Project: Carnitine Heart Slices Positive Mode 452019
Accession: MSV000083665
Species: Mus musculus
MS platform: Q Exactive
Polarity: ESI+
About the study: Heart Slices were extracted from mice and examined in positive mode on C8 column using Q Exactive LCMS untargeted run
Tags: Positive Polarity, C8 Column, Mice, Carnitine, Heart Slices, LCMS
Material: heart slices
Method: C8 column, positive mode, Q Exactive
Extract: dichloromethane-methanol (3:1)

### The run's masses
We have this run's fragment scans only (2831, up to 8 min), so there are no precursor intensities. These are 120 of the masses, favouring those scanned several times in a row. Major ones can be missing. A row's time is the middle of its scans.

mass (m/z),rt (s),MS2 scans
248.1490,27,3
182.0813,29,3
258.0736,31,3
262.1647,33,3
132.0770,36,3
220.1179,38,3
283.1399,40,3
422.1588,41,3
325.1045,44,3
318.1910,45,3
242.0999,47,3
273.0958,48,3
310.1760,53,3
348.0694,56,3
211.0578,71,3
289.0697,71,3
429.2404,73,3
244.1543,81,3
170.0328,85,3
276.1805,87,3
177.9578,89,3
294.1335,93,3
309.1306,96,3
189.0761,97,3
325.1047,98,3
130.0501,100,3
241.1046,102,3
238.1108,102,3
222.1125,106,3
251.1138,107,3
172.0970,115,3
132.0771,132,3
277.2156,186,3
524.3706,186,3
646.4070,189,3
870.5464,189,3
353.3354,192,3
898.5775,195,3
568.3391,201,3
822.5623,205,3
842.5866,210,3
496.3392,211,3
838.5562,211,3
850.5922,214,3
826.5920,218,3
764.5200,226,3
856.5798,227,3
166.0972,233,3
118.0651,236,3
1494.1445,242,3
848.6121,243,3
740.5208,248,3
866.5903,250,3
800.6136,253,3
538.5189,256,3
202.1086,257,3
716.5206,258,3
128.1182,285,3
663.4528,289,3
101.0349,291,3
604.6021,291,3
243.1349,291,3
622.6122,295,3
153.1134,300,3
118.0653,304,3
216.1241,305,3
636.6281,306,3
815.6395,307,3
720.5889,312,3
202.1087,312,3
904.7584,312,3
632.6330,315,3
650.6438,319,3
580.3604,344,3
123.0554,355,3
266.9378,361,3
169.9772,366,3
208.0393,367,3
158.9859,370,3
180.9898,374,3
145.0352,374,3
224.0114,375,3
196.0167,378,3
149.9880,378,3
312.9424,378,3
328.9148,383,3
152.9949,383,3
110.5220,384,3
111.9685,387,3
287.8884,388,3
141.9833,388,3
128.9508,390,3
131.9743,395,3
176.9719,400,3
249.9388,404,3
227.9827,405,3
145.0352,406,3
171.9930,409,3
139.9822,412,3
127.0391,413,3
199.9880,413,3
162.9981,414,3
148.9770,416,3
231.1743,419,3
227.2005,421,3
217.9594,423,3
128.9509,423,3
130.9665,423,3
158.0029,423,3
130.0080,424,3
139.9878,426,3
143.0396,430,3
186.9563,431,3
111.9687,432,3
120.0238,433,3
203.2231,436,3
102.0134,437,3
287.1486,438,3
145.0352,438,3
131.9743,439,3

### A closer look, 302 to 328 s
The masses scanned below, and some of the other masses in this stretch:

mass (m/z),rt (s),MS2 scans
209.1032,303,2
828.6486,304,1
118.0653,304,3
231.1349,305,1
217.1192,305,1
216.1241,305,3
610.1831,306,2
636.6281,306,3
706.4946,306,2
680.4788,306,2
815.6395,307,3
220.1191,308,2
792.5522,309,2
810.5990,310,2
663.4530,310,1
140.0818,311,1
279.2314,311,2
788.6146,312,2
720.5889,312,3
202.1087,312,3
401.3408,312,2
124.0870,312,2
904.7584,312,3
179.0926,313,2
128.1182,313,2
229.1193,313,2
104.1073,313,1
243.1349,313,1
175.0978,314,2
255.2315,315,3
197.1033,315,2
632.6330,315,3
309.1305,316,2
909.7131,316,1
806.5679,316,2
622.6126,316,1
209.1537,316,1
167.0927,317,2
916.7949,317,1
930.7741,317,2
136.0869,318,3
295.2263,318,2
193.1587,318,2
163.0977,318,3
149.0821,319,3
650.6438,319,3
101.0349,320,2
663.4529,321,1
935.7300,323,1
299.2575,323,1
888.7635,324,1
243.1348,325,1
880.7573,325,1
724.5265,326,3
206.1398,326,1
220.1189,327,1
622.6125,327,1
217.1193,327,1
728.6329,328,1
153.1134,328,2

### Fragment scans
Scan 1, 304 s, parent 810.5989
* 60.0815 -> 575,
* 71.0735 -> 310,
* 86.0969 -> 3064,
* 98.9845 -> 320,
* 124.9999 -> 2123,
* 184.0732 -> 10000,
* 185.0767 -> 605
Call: Fragments are those of a phosphatidylcholine. Mass fits PC 38:4, C46H84NO8P, as [M+H]+.

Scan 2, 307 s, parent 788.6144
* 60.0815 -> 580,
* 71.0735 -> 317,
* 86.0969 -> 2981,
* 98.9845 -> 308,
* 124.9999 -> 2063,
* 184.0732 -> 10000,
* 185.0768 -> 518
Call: [M+H]+ of PC 36:1, C44H86NO8P (rule-based lipid annotation). Sum composition; the individual chains are not resolved.

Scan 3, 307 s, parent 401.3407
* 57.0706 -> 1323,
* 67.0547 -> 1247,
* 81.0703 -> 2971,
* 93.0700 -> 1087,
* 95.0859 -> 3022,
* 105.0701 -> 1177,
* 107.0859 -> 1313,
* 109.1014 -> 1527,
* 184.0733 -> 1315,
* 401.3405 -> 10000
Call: Level 3: C27H44O2 | [M+H]+ | 7-Oxocholesterol or isomer | C1CC2C3C(=O)C=C4CC(O)CCC4(C)C3CCC2(C)C1C(C)CCCC(C)C

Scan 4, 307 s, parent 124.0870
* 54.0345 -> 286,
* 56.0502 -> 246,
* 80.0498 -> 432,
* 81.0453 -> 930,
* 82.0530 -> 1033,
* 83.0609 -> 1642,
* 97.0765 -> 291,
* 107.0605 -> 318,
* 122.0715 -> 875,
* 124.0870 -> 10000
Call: The ion is C6H10N3+.

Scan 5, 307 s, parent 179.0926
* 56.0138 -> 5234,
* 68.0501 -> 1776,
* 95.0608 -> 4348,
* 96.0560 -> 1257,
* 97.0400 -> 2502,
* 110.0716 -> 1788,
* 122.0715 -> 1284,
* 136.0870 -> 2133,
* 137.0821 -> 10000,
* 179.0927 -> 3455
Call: Best ion formula, uncertain: C8H11N4O+.

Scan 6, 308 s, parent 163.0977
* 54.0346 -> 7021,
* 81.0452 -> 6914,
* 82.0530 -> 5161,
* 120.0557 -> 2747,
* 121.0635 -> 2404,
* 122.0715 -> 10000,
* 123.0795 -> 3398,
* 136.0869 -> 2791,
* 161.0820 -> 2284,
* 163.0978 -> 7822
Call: The ion is C8H11N4+.

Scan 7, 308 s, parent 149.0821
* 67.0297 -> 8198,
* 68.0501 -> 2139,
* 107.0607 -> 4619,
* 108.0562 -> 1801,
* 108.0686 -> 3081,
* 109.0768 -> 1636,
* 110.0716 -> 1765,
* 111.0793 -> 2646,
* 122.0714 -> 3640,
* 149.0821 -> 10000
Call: The ion is C7H9N4+.

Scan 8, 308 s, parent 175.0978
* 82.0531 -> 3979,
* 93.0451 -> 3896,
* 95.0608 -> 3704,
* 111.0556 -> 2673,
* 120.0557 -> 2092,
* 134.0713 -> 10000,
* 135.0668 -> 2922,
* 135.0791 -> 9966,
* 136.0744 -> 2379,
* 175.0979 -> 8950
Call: Fragments: 134.0713 C7H8N3+, 95.0608 C5H7N2+, 93.0451 C5H5N2+. The ion is C9H11N4+. May be an in-source fragment.

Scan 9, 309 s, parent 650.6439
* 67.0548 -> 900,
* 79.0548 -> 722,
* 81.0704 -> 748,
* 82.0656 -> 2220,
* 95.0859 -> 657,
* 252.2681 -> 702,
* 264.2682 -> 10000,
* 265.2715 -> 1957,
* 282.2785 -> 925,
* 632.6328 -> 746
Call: Fragment formulas: 632.6328 C42H82NO2+, 282.2785 C18H36NO+, 264.2682 C18H34N+, 82.0656 C5H8N+, 81.0704 C6H9+, 67.0548 C5H7+. ceramide; Cer 18:1;O2/24:0; C42H83NO3; [M+H]+.

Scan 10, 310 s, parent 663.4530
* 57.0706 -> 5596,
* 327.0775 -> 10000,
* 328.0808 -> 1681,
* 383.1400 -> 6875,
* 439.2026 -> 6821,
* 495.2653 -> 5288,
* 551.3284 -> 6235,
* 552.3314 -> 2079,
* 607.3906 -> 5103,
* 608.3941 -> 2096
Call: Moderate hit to Tris(2,4-di-tert-butylphenyl)phosphate, CC(C)(C)c1ccc(OP(=O)(Oc2ccc(C(C)(C)C)cc2C(C)(C)C)Oc2ccc(C(C)(C)C)cc2C(C)(C)C)c(C(C)(C)C)c1; C42H63O4P as [M+H]+. The formula is firmer than the structure.

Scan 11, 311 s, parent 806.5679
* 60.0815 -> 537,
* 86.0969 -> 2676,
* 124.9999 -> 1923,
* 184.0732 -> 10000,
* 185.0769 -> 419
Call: Peaks explained: 124.9999 C2H6O4P+, 86.0969 C5H12N+, 60.0815 C3H10N+. phosphatidylcholine; PC 38:6; C46H80NO8P; [M+H]+.

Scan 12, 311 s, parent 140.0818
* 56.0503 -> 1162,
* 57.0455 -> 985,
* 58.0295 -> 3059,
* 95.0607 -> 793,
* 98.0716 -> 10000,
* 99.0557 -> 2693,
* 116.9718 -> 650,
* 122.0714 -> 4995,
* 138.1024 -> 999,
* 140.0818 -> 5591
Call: Likely formula C6H9N3O ([M+H]+, ion C6H10N3O+).

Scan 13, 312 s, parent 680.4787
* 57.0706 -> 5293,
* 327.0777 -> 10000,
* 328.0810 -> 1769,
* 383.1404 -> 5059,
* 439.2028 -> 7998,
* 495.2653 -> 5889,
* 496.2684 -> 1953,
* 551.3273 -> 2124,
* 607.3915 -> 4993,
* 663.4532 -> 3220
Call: Appears at about the same time as scan 10, and the two masses fit one molecule, C42H63O4P, as [M+H]+ there and [M+NH4]+ here. Losses from the precursor: NH3 to 663.4532. [M+NH4]+ of C42H63O4P, probably Tris(2,4-di-tert-butylphenyl)phosphate, CC(C)(C)c1ccc(OP(=O)(Oc2ccc(C(C)(C)C)cc2C(C)(C)C)Oc2ccc(C(C)(C)C)cc2C(C)(C)C)c(C(C)(C)C)c1.
Ranked candidates for C42H63O4P [M+NH4]+: Tris(2,4-di-tert-butylphenyl)phosphate, CC(C)(C)c1ccc(OP(=O)(Oc2ccc(C(C)(C)C)cc2C(C)(C)C)Oc2ccc(C(C)(C)C)cc2C(C)(C)C)c(C(C)(C)C)c1: 72%; none of these: 28%

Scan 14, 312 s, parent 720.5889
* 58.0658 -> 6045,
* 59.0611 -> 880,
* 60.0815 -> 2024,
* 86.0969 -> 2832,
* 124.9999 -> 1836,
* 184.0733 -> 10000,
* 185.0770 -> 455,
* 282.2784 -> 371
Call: Fragments: 86.0969 C5H12N+, 58.0658 C3H8N+. Lipid: PC O-32:0 (C40H82NO7P, [M+H]+). Only the total of carbons and double bonds is known.

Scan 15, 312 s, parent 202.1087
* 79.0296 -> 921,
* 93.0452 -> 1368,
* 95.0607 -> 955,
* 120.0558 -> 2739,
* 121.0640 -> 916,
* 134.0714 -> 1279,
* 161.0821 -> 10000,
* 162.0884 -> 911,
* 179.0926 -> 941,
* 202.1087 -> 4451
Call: Peaks explained: 161.0821 C8H9N4+, 134.0714 C7H8N3+, 120.0558 C6H6N3+, 95.0607 C5H7N2+, 93.0452 C5H5N2+, 79.0296 C4H3N2+. The ion is C10H12N5+.

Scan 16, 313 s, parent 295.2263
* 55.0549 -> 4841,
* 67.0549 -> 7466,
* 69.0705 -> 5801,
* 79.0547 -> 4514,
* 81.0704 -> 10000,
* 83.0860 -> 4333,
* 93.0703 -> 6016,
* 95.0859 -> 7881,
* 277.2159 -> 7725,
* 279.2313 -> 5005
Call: The ion is C18H31O3+.

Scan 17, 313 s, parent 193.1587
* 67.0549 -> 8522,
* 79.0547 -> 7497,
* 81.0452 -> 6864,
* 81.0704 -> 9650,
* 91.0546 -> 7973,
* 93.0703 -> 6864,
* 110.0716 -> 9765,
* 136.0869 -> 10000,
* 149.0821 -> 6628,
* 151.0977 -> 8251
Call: The ion is C13H21O+. This ion alone may not settle the call.

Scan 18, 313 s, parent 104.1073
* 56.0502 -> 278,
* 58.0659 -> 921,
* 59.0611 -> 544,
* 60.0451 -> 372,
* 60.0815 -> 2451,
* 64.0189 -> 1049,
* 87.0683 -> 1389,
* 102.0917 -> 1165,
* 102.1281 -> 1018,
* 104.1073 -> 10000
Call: Losses from the precursor: C2H6O to 58.0659. Best ion formula, uncertain: C5H14NO+. May be an in-source fragment.

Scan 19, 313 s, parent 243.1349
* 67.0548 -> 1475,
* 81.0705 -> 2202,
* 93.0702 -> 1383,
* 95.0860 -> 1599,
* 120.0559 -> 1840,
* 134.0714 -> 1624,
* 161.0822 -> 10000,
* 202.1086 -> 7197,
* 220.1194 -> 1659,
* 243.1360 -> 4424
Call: The ion is C12H15N6+. This ion alone may not settle the call.

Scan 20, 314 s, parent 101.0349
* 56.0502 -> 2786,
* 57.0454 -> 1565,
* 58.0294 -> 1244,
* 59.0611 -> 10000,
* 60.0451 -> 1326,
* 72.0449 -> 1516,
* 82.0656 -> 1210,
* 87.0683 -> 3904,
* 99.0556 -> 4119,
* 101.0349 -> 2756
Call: Losses from the precursor: HNCO to 58.0294, CO2 to 57.0454. Likely formula C3H4N2O2 ([M+H]+, ion C3H5N2O2+). Some main peaks are unassigned, so the spectrum may be mixed.

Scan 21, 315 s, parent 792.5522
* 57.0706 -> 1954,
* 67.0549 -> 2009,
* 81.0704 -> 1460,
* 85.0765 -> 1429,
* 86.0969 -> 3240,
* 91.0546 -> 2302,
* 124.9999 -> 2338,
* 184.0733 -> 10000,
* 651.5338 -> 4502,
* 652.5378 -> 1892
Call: Losses from the precursor: C2H8NO4P to 651.5338. Best ion formula, uncertain: C45H79NO8P+. Likely class: Glycerophospholipids.

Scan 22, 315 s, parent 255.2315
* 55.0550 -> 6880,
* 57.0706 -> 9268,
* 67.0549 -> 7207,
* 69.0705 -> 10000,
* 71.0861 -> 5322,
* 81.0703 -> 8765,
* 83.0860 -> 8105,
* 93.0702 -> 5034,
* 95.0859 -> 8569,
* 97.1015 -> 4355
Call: Assigned product ions: 95.0859 C7H11+, 81.0703 C6H9+, 69.0705 C5H9+, 57.0706 C4H9+. The ion is C16H31O2+.

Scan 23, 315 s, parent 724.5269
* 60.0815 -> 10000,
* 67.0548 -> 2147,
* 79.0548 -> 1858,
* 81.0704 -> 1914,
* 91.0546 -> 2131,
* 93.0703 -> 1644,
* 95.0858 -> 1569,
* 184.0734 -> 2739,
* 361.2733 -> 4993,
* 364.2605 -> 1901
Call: The ion is C41H75NO7P+. Likely class: Glycerophospholipids.

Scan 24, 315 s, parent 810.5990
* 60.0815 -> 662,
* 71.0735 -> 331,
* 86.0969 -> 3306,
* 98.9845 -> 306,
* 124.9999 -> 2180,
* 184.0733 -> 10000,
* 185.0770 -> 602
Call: Lipid: PC 38:4 (C46H84NO8P, [M+H]+). Only the total of carbons and double bonds is known.

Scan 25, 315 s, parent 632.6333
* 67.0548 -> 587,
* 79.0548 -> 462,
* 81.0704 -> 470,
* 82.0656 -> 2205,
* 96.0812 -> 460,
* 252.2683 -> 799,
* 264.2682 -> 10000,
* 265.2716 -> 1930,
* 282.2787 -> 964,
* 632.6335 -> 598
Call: Comes out with scan 9, and together they fit one molecule, C42H83NO3, as [M+H]+ there and [M+H-H2O]+ here. Fragments: 282.2787 C18H36NO+, 264.2682 C18H34N+, 252.2683 C17H34N+, 82.0656 C5H8N+. Level 3: Cer 18:1;O2/24:0 | C42H83NO3 | [M+H-H2O]+. Double-bond positions are not determined.

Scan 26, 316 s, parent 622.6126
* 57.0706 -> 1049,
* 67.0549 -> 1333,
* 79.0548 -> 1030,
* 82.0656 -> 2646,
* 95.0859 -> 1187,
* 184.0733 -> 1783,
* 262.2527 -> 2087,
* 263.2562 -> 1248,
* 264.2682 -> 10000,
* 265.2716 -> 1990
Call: Fragment formulas: 264.2682 C18H34N+, 82.0656 C5H8N+. Lipid: Cer 18:1;O2/22:0 (C40H79NO3, [M+H]+).

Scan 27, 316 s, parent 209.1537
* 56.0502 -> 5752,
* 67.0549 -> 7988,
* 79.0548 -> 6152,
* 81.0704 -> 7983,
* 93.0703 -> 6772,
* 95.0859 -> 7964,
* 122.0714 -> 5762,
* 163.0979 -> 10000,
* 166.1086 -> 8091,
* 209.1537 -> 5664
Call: Fragments with one fitting formula: 95.0859 C7H11+, 93.0703 C7H9+, 81.0704 C6H9+, 79.0548 C6H7+, 67.0549 C5H7+. Formula: undetermined. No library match.

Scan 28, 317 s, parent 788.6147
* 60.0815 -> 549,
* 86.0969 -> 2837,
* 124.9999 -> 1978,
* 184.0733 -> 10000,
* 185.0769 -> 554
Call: Assigned ions: 124.9999 C2H6O4P+, 86.0969 C5H12N+. Fragments are those of a phosphatidylcholine. Mass fits PC 36:1, C44H86NO8P, as [M+H]+. Sum composition; the individual chains are not resolved.

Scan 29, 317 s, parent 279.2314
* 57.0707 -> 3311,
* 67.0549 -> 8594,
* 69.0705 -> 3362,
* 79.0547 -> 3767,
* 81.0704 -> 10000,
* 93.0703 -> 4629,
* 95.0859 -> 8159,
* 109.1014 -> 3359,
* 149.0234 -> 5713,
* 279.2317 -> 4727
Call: Fragments: 95.0859 C7H11+, 93.0703 C7H9+, 81.0704 C6H9+, 79.0547 C6H7+, 69.0705 C5H9+, 67.0549 C5H7+. A weak lead: FA 18:2;O, C18H32O3, [M+H-H2O]+.

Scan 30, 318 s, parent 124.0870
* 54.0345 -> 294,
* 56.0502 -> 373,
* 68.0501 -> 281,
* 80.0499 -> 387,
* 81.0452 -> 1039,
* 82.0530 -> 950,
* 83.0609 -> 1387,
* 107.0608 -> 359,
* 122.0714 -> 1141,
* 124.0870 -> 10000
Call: Peaks explained: 83.0609 C4H7N2+, 81.0452 C4H5N2+, 80.0499 C5H6N+, 56.0502 C3H6N+. The ion is C6H10N3+.

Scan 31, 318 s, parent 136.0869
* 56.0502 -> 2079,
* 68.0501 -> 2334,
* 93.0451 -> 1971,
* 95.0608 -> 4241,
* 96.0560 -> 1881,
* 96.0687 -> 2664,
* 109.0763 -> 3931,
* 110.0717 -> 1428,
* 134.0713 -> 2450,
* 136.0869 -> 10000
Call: The ion is C7H10N3+.

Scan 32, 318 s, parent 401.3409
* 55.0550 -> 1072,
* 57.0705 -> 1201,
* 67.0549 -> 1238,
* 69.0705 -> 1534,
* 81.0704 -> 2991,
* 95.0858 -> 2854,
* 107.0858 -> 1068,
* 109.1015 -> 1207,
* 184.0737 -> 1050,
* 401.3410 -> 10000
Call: C27H44O2, [M+H]+: 7-Oxocholesterol or an isomer (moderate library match). C1CC2(C)C(=CC(=O)C3C2CCC2(C)C(C(C)CCCC(C)C)CCC32)CC1O

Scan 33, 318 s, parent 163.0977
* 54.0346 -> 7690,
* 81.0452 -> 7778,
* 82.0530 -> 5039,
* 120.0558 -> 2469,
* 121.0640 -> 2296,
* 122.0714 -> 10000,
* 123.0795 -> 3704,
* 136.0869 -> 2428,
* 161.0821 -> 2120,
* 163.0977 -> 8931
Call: The ion is C8H11N4+.

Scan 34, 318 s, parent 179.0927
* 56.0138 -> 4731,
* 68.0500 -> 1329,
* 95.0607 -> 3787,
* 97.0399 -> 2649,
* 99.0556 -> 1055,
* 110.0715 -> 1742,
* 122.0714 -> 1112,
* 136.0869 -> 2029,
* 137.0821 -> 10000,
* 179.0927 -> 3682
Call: Best ion formula, uncertain: C8H11N4O+.

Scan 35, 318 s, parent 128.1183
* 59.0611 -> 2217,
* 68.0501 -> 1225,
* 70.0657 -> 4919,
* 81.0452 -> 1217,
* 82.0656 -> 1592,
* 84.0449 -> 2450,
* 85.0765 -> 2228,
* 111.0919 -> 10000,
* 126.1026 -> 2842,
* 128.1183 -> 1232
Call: The ion is C6H14N3+.

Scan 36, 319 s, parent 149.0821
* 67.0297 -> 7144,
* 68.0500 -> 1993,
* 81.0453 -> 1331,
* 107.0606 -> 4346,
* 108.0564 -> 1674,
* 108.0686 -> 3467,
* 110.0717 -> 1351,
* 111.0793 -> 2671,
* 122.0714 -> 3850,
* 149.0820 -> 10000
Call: Peaks explained: 122.0714 C6H8N3+, 107.0606 C6H7N2+, 67.0297 C3H3N2+. The ion is C7H9N4+.

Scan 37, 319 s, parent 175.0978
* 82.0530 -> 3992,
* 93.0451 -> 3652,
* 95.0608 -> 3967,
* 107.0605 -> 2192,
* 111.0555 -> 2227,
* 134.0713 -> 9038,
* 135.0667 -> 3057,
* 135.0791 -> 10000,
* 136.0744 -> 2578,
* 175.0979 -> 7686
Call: The ion is C9H11N4+.

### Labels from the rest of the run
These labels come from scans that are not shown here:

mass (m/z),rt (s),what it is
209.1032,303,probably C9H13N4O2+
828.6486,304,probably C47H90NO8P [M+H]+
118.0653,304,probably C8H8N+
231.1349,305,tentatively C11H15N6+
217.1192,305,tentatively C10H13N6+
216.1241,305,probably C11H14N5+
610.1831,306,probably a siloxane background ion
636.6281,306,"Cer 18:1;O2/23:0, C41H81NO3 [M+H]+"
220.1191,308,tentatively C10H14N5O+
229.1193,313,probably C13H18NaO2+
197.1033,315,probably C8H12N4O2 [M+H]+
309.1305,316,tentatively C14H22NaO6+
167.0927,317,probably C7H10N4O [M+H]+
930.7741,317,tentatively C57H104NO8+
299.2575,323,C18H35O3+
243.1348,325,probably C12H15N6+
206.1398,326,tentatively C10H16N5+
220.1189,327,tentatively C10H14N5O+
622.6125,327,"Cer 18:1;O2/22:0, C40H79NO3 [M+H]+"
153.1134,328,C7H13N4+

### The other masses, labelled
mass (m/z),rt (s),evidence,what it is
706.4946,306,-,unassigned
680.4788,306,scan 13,"likely Tris(2,4-di-tert-butylphenyl)phosphate, C42H63O4P [M+NH4]+, usually a lab contaminant"
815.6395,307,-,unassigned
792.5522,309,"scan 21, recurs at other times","tentatively C45H79NO8P+ (perhaps background, or a peak's tail)"
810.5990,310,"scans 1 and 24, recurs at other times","PC 38:4, C46H84NO8P [M+H]+ (perhaps background, or a peak's tail)"
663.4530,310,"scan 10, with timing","probably [M+H]+ of the molecule that gives 680.4788 (likely Tris(2,4-di-tert-butylphenyl)phosphate), usually a lab contaminant"
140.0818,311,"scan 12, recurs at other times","probably C6H9N3O [M+H]+ (perhaps background, or a peak's tail)"
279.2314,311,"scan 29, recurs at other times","tentatively FA 18:2;O, C18H32O3 [M+H-H2O]+ (perhaps background, or a peak's tail)"
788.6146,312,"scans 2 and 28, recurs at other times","PC 36:1, C44H86NO8P [M+H]+ (perhaps background, or a peak's tail)"
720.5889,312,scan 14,"PC O-32:0, C40H82NO7P [M+H]+"
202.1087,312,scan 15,C10H12N5+
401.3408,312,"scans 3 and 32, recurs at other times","tentatively 7-Oxocholesterol or an isomer, C27H44O2 [M+H]+ (perhaps background, or a peak's tail)"
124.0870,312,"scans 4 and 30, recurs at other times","C6H10N3+ (perhaps background, or a peak's tail)"
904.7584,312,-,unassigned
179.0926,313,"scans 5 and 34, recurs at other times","tentatively C8H11N4O+ (perhaps background, or a peak's tail)"
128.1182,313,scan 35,C6H14N3+
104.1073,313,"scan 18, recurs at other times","tentatively C5H14NO+ (perhaps background, or a peak's tail)"
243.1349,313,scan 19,probably C12H15N6+
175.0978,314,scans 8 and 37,C9H11N4+
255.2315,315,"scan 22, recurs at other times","C16H31O2+ (perhaps background, or a peak's tail)"
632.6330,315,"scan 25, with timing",probably [M+H-H2O]+ of the molecule that gives 650.6438 (Cer 18:1;O2/24:0)
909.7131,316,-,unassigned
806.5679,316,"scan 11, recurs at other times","PC 38:6, C46H80NO8P [M+H]+ (perhaps background, or a peak's tail)"
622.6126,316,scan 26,"Cer 18:1;O2/22:0, C40H79NO3 [M+H]+"
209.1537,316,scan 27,unassigned
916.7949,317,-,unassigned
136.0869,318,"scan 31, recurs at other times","C7H10N3+ (perhaps background, or a peak's tail)"
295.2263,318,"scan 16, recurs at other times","C18H31O3+ (perhaps background, or a peak's tail)"
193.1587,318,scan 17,probably C13H21O+
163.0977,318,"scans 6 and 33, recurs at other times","C8H11N4+ (perhaps background, or a peak's tail)"
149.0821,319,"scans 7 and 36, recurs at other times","C7H9N4+ (perhaps background, or a peak's tail)"
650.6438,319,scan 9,"Cer 18:1;O2/24:0, C42H83NO3 [M+H]+"
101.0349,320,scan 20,probably C3H4N2O2 [M+H]+ (the spectrum may be mixed)
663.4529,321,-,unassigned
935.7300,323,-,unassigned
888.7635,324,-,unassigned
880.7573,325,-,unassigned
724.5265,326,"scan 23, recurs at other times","C41H75NO7P+ (perhaps background, or a peak's tail)"
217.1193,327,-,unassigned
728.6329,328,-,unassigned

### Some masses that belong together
- At 306 s, 2 masses probably come from one molecule, likely Tris(2,4-di-tert-butylphenyl)phosphate (C42H63O4P), usually a lab contaminant: 680.4788 [M+NH4]+ and 663.4530 [M+H]+.
- At 319 s, 2 masses probably come from one molecule, Cer 18:1;O2/24:0 (C42H83NO3): 650.6438 [M+H]+ and 632.6330 [M+H-H2O]+.